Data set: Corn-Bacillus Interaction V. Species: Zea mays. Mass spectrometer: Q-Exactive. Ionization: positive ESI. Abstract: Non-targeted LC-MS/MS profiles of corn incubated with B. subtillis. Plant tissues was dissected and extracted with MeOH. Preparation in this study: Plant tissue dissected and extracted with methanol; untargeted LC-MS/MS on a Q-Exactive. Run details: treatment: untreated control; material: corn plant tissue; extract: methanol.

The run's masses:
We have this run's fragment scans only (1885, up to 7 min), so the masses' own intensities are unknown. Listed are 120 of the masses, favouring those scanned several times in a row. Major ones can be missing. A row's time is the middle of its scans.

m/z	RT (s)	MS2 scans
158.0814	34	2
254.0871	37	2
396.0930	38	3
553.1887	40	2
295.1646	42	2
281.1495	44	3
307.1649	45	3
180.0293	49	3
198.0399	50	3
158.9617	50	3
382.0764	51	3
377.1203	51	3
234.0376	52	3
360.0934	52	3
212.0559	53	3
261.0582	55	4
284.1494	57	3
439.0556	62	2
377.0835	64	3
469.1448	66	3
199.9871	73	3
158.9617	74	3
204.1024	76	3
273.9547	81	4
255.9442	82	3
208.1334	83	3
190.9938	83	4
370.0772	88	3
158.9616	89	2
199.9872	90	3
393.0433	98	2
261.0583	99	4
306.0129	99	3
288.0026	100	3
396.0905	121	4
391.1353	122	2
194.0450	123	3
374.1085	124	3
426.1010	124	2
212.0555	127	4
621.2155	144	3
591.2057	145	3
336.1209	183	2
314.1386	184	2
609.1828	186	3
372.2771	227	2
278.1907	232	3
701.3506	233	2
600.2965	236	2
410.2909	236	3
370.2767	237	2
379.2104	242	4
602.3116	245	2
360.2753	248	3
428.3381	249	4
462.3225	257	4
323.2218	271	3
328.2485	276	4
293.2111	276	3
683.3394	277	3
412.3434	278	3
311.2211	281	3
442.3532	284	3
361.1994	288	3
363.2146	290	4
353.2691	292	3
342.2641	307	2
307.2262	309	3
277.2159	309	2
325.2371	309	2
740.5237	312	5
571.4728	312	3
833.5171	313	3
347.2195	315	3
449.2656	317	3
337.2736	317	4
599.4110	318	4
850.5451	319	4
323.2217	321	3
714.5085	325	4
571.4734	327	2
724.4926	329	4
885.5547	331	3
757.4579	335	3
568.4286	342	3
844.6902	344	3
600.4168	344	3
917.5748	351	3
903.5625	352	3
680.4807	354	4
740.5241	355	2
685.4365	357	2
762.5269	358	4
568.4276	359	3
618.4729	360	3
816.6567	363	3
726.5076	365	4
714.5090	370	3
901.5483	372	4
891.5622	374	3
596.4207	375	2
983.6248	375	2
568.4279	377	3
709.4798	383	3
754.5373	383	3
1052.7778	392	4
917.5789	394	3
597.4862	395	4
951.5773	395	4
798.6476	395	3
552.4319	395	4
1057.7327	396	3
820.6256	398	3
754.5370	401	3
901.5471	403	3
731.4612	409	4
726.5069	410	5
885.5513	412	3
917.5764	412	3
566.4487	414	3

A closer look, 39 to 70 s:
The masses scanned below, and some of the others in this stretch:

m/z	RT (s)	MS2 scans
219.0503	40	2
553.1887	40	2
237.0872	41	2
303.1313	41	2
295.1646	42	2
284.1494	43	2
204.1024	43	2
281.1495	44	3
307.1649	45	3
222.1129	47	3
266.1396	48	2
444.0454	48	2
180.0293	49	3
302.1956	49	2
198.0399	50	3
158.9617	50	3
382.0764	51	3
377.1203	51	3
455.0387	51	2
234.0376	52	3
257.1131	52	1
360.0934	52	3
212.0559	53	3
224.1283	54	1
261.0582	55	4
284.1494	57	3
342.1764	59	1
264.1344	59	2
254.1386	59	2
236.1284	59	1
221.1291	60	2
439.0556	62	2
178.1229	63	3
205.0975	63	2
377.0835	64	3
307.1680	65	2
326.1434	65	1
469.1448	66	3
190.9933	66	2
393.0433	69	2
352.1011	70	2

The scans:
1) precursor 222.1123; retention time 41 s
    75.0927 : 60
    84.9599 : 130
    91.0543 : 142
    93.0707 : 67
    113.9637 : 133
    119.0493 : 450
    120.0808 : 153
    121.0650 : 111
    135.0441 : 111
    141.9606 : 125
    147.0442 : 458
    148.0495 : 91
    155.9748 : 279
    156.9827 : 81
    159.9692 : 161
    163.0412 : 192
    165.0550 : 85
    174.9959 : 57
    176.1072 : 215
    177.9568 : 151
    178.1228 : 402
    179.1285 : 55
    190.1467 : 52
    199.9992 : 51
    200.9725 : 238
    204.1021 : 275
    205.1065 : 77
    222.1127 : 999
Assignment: Likely formula C12H15NO3 ([M+H]+, ion C12H16NO3+).
Annotated peaks: 91.0543 C7H7+ loss of C5H9NO3; 93.0707 C7H9+ loss of C5H7NO3; 119.0493 C8H7O+ loss of C4H9NO2; 120.0808 C8H10N+ loss of C4H6O3; 121.0650 C8H9O+ loss of C4H7NO2; 135.0441 C8H7O2+ loss of C4H9NO; 147.0442 C9H7O2+ loss of C3H9NO; 165.0550 C9H9O3+ loss of C3H7N; 176.1072 C11H14NO+ loss of CH2O2; 178.1228 C11H16NO+ loss of CO2; 204.1021 C12H14NO2+ loss of H2O; 222.1127 C12H16NO3+ (precursor)

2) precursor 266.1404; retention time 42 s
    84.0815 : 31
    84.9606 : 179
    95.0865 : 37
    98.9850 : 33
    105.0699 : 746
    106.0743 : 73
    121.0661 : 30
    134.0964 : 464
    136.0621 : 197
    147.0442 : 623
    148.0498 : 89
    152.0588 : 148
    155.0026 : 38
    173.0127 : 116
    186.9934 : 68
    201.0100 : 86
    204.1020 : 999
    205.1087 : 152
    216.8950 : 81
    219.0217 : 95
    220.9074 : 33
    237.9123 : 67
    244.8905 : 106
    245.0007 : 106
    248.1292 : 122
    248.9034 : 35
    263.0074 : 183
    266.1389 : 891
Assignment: Tentative composition C14H20NO4+. A better scan would help confirm this.
Annotated peaks: 105.0699 C8H9+ loss of C6H11NO4; 134.0964 C9H12N+ loss of C5H8O4; 147.0442 C9H7O2+ loss of C5H13NO2; 204.1020 C12H14NO2+ loss of C2H6O2; 205.1087 C12H15NO2+•; 248.1292 C14H18NO3+ loss of H2O; 266.1389 C14H20NO4+ (precursor)

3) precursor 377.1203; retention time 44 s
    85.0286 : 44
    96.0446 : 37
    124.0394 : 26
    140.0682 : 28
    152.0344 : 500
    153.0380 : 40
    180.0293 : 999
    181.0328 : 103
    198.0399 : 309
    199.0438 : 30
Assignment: Likely formula C14H17NO10 ([M+NH4]+, ion C14H21N2O10+).
Structure candidates for C14H17NO10 [M+NH4]+, most likely first: TRIBOA-glucoside, O=C1C(OC2OC(CO)C(O)C(O)C2O)Oc2cc(O)ccc2N1O 38%; Triglochinin, N#CC(OC1OC(CO)C(O)C(O)C1O)=C(C=CC(=O)O)CC(=O)O 3%; other 59%
Annotated peaks: 85.0286 C4H5O2+; 152.0344 C7H6NO3+; 180.0293 C8H6NO4+ loss of C6H15NO6; 198.0399 C8H8NO5+ loss of C6H13NO5

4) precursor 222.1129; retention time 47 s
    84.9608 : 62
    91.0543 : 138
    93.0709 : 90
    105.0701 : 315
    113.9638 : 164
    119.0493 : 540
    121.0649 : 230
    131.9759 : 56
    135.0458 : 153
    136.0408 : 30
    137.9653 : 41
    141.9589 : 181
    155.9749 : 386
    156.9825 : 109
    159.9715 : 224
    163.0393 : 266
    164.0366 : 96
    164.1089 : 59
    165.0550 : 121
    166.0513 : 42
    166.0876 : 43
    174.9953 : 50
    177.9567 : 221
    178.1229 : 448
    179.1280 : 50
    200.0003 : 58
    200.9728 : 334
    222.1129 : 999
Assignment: The ion is C12H16NO3+.
Annotated peaks: 91.0543 C7H7+ loss of C5H9NO3; 93.0709 C7H9+ loss of C5H7NO3; 105.0701 C8H9+ loss of C4H7NO3; 119.0493 C8H7O+ loss of C4H9NO2; 121.0649 C8H9O+ loss of C4H7NO2; 163.0393 C9H7O3+ loss of C3H9N; 165.0550 C9H9O3+ loss of C3H7N; 178.1229 C11H16NO+ loss of CO2; 222.1129 C12H16NO3+ (precursor)

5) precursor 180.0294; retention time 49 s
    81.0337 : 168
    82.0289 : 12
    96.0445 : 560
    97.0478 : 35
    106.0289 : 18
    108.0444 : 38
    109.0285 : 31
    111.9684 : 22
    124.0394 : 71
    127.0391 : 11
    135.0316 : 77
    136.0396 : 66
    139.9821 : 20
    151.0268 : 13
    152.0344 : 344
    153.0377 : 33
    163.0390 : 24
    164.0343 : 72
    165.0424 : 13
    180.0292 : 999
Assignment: The ion is C8H6NO4+.
Structure candidates for C8H5NO4 [M+H]+, most likely first: 7-hydroxy-4H-1,4-benzoxazine-2,3-dione, O=c1[nH]c2ccc(O)cc2oc1=O 28%; other 72%
Annotated peaks: 81.0337 C5H5O+ loss of C3HNO3; 96.0445 C5H6NO+ loss of C3O3; 108.0444 C6H6NO+ loss of C2O3; 109.0285 C6H5O2+ loss of C2HNO2; 124.0394 C6H6NO2+ loss of C2O2; 135.0316 C7H5NO2+•; 136.0396 C7H6NO2+ loss of CO2; 152.0344 C7H6NO3+ loss of CO; 180.0292 C8H6NO4+ (precursor)

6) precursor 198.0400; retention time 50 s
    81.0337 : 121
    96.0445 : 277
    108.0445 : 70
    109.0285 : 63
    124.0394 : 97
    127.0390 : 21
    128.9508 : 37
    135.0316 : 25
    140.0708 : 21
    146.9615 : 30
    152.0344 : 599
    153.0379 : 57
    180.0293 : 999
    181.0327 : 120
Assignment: The ion is C8H8NO5+.
Annotated peaks: 81.0337 C5H5O+ loss of C3H3NO4; 96.0445 C5H6NO+ loss of C3H2O4; 108.0445 C6H6NO+ loss of C2H2O4; 109.0285 C6H5O2+ loss of C2H3NO3; 124.0394 C6H6NO2+ loss of C2H2O3; 152.0344 C7H6NO3+ loss of CH2O2; 180.0293 C8H6NO4+ loss of H2O

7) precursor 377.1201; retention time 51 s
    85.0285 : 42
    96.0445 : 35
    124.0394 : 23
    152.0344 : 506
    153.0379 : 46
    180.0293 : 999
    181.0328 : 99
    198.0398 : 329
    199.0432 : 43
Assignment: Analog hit: HMBOA + O-Hex | COc1ccc2c(c1)OC(OC1OC(CO)C(O)C(O)C1O)C(=O)N2 | [M+NH4]+ | delta +1.9793 | +O -CH2. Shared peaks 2, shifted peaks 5. So [M+NH4]+ of C14H17NO10. The link is tentative.
Annotated peaks: 85.0285 C4H5O2+; 124.0394 C6H6NO2+; 152.0344 C7H6NO3+; 180.0293 C8H6NO4+ loss of C6H15NO6; 198.0398 C8H8NO5+ loss of C6H13NO5

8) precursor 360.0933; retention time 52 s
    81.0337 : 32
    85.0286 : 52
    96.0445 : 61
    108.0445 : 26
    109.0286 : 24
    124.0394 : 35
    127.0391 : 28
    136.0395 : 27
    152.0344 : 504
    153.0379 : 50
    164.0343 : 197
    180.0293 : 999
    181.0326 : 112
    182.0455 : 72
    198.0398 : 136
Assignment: Elutes with scan 3, and the two masses fit one molecule, C14H17NO10, as [M+NH4]+ there and [M+H]+ here. Tentatively TRIBOA-glucoside, O=C1C(OC2OC(CO)C(O)C(O)C2O)Oc2cc(O)ccc2N1O or a related isomer (C14H17NO10, [M+H]+).
Annotated peaks: 85.0286 C4H5O2+; 96.0445 C5H6NO+; 152.0344 C7H6NO3+; 164.0343 C8H6NO3+ loss of C6H12O7; 180.0293 C8H6NO4+ loss of C6H12O6; 182.0455 C8H8NO4+ loss of C6H10O6; 198.0398 C8H8NO5+ loss of C6H10O5

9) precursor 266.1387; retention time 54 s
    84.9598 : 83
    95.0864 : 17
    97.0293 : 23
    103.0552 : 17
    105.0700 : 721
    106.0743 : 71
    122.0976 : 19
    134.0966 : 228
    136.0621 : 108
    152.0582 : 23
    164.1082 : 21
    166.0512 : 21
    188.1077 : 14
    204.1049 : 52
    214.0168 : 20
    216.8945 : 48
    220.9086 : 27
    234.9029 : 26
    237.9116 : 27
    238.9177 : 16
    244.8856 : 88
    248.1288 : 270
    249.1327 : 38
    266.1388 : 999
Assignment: The ion is C14H20NO4+.
Annotated peaks: 105.0700 C8H9+ loss of C6H11NO4; 134.0966 C9H12N+ loss of C5H8O4; 248.1288 C14H18NO3+ loss of H2O; 266.1388 C14H20NO4+ (precursor)

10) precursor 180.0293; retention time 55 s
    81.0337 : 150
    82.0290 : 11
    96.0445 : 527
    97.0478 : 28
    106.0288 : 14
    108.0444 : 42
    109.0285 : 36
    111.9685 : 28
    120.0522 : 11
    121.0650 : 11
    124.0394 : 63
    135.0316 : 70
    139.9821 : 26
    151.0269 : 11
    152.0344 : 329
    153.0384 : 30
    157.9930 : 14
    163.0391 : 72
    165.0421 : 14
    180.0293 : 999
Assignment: The ion is C8H6NO4+.
Structure candidates for C8H5NO4 [M+H]+, most likely first: 7-hydroxy-4H-1,4-benzoxazine-2,3-dione, O=c1[nH]c2ccc(O)cc2oc1=O 28%; other 72%
Annotated peaks: 81.0337 C5H5O+ loss of C3HNO3; 96.0445 C5H6NO+ loss of C3O3; 108.0444 C6H6NO+ loss of C2O3; 109.0285 C6H5O2+ loss of C2HNO2; 124.0394 C6H6NO2+ loss of C2O2; 135.0316 C7H5NO2+•; 152.0344 C7H6NO3+ loss of CO; 180.0293 C8H6NO4+ (precursor)

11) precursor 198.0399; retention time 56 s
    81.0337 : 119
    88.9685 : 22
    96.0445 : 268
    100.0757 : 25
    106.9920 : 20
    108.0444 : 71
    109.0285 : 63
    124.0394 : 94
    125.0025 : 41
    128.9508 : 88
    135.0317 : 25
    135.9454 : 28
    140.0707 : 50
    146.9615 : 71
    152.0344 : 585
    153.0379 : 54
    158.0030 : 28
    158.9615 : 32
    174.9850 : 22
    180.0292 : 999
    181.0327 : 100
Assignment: Likely formula C8H7NO5 ([M+H]+, ion C8H8NO5+).
Structure candidates for C8H7NO5 [M+H]+, most likely first: TRIBOA, O=C1C(O)Oc2cc(O)ccc2N1O 20%; other 80%
Annotated peaks: 81.0337 C5H5O+ loss of C3H3NO4; 96.0445 C5H6NO+ loss of C3H2O4; 108.0444 C6H6NO+ loss of C2H2O4; 109.0285 C6H5O2+ loss of C2H3NO3; 124.0394 C6H6NO2+ loss of C2H2O3; 152.0344 C7H6NO3+ loss of CH2O2; 180.0292 C8H6NO4+ loss of H2O

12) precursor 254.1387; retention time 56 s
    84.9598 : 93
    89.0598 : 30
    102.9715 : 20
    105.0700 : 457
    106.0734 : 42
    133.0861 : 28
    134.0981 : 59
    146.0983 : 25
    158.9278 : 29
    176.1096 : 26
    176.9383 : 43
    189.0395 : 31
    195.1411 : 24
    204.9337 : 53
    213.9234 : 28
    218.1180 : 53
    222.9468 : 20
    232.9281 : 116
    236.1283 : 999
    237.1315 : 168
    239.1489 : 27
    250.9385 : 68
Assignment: Likely formula C13H19NO4 ([M+H]+, ion C13H20NO4+).
Annotated peaks: 105.0700 C8H9+ loss of C5H11NO4; 218.1180 C13H16NO2+ loss of 2 H2O; 236.1283 C13H18NO3+ loss of H2O

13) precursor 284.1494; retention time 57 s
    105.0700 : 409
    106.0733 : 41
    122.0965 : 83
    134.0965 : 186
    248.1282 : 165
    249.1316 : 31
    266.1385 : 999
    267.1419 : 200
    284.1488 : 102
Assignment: Level 3: related to the [M+H]+ ion of a known compound, OCC(O)C(O)C(O)C(CO)NCCc1ccccc1, with -H2 (-2.0157 Da). 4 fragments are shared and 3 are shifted. Formula C14H21NO5, [M+H]+. Likely change: two fewer hydrogens (one more ring or double bond). The link is tentative.
Annotated peaks: 105.0700 C8H9+ loss of C6H13NO5; 122.0965 C8H12N+ loss of C6H10O5; 134.0965 C9H12N+ loss of C5H10O5; 248.1282 C14H18NO3+ loss of 2 H2O; 266.1385 C14H20NO4+ loss of H2O; 284.1488 C14H22NO5+ (precursor)

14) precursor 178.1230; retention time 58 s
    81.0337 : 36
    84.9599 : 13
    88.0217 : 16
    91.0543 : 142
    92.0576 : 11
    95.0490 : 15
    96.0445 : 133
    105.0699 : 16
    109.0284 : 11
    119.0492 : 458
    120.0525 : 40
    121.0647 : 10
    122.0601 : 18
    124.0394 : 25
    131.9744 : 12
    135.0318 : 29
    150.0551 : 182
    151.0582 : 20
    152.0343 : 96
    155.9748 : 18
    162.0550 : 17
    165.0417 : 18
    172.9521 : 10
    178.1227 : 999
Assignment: The ion is C11H16NO+. May be an in-source fragment.
Annotated peaks: 81.0337 C5H5O+ loss of C6H11N; 91.0543 C7H7+ loss of C4H9NO; 96.0445 C5H6NO+ loss of C6H10; 119.0492 C8H7O+ loss of C3H9N; 122.0601 C7H8NO+ loss of C4H8; 178.1227 C11H16NO+ (precursor)

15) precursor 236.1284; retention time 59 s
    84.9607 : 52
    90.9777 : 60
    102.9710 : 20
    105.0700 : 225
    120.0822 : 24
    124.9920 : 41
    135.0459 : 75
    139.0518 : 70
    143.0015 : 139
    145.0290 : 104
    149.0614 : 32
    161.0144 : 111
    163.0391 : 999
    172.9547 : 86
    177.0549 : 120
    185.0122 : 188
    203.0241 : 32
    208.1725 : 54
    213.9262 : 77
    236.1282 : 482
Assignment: The ion is C13H18NO3+.
Annotated peaks: 105.0700 C8H9+ loss of C5H9NO3; 163.0391 C9H7O3+ loss of C4H11N; 177.0549 C10H9O3+ loss of C3H9N; 236.1282 C13H18NO3+ (precursor)

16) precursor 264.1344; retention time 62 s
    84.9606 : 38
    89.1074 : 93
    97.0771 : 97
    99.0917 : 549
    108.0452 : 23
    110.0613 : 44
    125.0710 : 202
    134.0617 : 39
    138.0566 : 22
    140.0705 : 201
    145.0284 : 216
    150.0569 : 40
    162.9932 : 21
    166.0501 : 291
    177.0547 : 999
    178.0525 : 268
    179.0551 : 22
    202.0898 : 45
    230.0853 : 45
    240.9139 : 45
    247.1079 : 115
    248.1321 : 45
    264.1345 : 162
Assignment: Likely formula C13H17N3O3 ([M+H]+, ion C13H18N3O3+).
Annotated peaks: 89.1074 C4H13N2+ loss of C9H5NO3; 97.0771 C5H9N2+ loss of C8H9NO3; 99.0917 C5H11N2+ loss of C8H7NO3; 125.0710 C6H9N2O+ loss of C7H9NO2; 140.0705 C7H10NO2+ loss of C6H8N2O; 145.0284 C9H5O2+ loss of C4H13N3O; 166.0501 C8H8NO3+ loss of C5H10N2; 177.0547 C10H9O3+ loss of C3H9N3; 247.1079 C13H15N2O3+ loss of NH3; 264.1345 C13H18N3O3+ (precursor)

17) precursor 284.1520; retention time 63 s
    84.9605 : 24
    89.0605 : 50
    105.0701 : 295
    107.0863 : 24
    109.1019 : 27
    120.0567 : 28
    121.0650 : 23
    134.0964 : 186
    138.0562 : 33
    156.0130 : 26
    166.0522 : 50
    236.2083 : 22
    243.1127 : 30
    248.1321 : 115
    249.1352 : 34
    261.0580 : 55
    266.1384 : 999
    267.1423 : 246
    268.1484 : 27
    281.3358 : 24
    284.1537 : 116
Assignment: Likely formula C14H21NO5 ([M+H]+, ion C14H22NO5+).
Structure candidates for C14H21NO5 [M+H]+, most likely first: 3,4,5,6-tetrahydroxy-2-(2-phenylethylamino)hexanal, O=CC(NCCc1ccccc1)C(O)C(O)C(O)CO 14%; OCC1OC(O)(CNCCc2ccccc2)C(O)C1O (in silico) 5%; OC1COC(O)(CNCCc2ccccc2)C(O)C1O (in silico) 5%; OCC1(O)OC(CNCCc2ccccc2)C(O)C1O 3%; other 73%
Annotated peaks: 89.0605 C4H9O2+ loss of C10H13NO3; 105.0701 C8H9+ loss of C6H13NO5; 134.0964 C9H12N+ loss of C5H10O5; 266.1384 C14H20NO4+ loss of H2O

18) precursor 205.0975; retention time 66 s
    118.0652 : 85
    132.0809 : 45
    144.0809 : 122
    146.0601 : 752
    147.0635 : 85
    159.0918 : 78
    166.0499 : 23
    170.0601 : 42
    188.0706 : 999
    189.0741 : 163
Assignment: Level 2: Tryptophan | C11H12N2O2 | [M+H]+ | NC(Cc1c[nH]c2ccccc12)C(=O)O The isomer O=C(O)CNCc1c[nH]c2ccccc12 fits about as well.
Annotated peaks: 118.0652 C8H8N+ loss of C3H5NO2; 132.0809 C9H10N+ loss of C2H3NO2; 144.0809 C10H10N+ loss of CH3NO2; 146.0601 C9H8NO+ loss of C2H5NO; 159.0918 C10H11N2+ loss of CH2O2; 170.0601 C11H8NO+ loss of H2O + NH3; 188.0706 C11H10NO2+ loss of NH3

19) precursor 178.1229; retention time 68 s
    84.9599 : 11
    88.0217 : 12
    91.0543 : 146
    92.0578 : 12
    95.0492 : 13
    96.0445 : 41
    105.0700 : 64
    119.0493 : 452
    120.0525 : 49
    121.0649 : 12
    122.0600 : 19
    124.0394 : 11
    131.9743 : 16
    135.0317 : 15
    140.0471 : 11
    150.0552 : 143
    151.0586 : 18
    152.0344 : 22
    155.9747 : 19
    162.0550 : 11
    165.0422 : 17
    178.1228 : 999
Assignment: The ion is C11H16NO+.
Annotated peaks: 91.0543 C7H7+ loss of C4H9NO; 96.0445 C5H6NO+ loss of C6H10; 105.0700 C8H9+ loss of C3H7NO; 119.0493 C8H7O+ loss of C3H9N; 122.0600 C7H8NO+ loss of C4H8; 178.1228 C11H16NO+ (precursor)

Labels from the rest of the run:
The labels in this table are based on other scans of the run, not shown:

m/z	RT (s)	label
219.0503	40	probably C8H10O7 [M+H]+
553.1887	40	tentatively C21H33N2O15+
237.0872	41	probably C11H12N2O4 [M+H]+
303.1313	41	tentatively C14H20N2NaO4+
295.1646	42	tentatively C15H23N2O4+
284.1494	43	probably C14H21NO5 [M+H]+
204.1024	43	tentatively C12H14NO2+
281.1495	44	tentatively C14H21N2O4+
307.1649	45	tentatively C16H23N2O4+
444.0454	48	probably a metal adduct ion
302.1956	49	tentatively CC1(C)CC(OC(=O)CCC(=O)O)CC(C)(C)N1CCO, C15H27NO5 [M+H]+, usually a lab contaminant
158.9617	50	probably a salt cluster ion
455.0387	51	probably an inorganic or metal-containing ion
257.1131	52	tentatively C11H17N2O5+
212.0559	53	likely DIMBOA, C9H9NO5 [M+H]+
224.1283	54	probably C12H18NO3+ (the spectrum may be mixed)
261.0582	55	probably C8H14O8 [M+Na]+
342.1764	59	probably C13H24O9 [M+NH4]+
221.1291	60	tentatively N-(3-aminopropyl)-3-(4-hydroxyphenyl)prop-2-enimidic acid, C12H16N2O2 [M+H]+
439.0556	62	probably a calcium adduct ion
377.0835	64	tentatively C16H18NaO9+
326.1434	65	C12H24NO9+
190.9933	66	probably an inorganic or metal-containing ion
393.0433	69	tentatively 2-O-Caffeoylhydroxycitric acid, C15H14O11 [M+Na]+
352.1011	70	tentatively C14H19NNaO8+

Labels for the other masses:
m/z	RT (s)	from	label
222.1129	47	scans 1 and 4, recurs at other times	probably C12H15NO3 [M+H]+ (perhaps background, or a peak's tail)
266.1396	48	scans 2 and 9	tentatively C14H20NO4+
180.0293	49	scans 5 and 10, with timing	probably [M+H-H2O]+ of the molecule that gives 198.0399 (C8H7NO5)
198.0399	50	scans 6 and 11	probably C8H7NO5 [M+H]+
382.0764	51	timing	probably [M+Na]+ of the molecule that gives 360.0934 (tentatively TRIBOA-glucoside or an isomer)
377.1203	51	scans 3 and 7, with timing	probably [M+NH4]+ of the molecule that gives 360.0934 (tentatively TRIBOA-glucoside or an isomer)
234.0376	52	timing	probably [M+Na]+ of the molecule that gives 212.0559 (likely DIMBOA)
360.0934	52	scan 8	tentatively TRIBOA-glucoside or an isomer, C14H17NO10 [M+H]+
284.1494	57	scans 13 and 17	probably C14H21NO5 [M+H]+
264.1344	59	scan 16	probably C13H17N3O3 [M+H]+
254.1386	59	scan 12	probably C13H19NO4 [M+H]+
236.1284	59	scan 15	C13H18NO3+
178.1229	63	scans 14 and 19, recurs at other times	C11H16NO+ (perhaps background, or a peak's tail)
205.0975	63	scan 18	putatively Tryptophan or an isomer, C11H12N2O2 [M+H]+
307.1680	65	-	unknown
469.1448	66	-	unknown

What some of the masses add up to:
- At 50 s, 2 masses probably come from one molecule, C8H7NO5: 198.0399 [M+H]+ and 180.0293 [M+H-H2O]+.
- At 52 s, 3 masses probably come from one molecule, tentatively TRIBOA-glucoside or an isomer (C14H17NO10): 360.0934 [M+H]+, 382.0764 [M+Na]+ and 377.1203 [M+NH4]+.
- At 53 s, 2 masses probably come from one molecule, likely DIMBOA (C9H9NO5): 212.0559 [M+H]+ and 234.0376 [M+Na]+.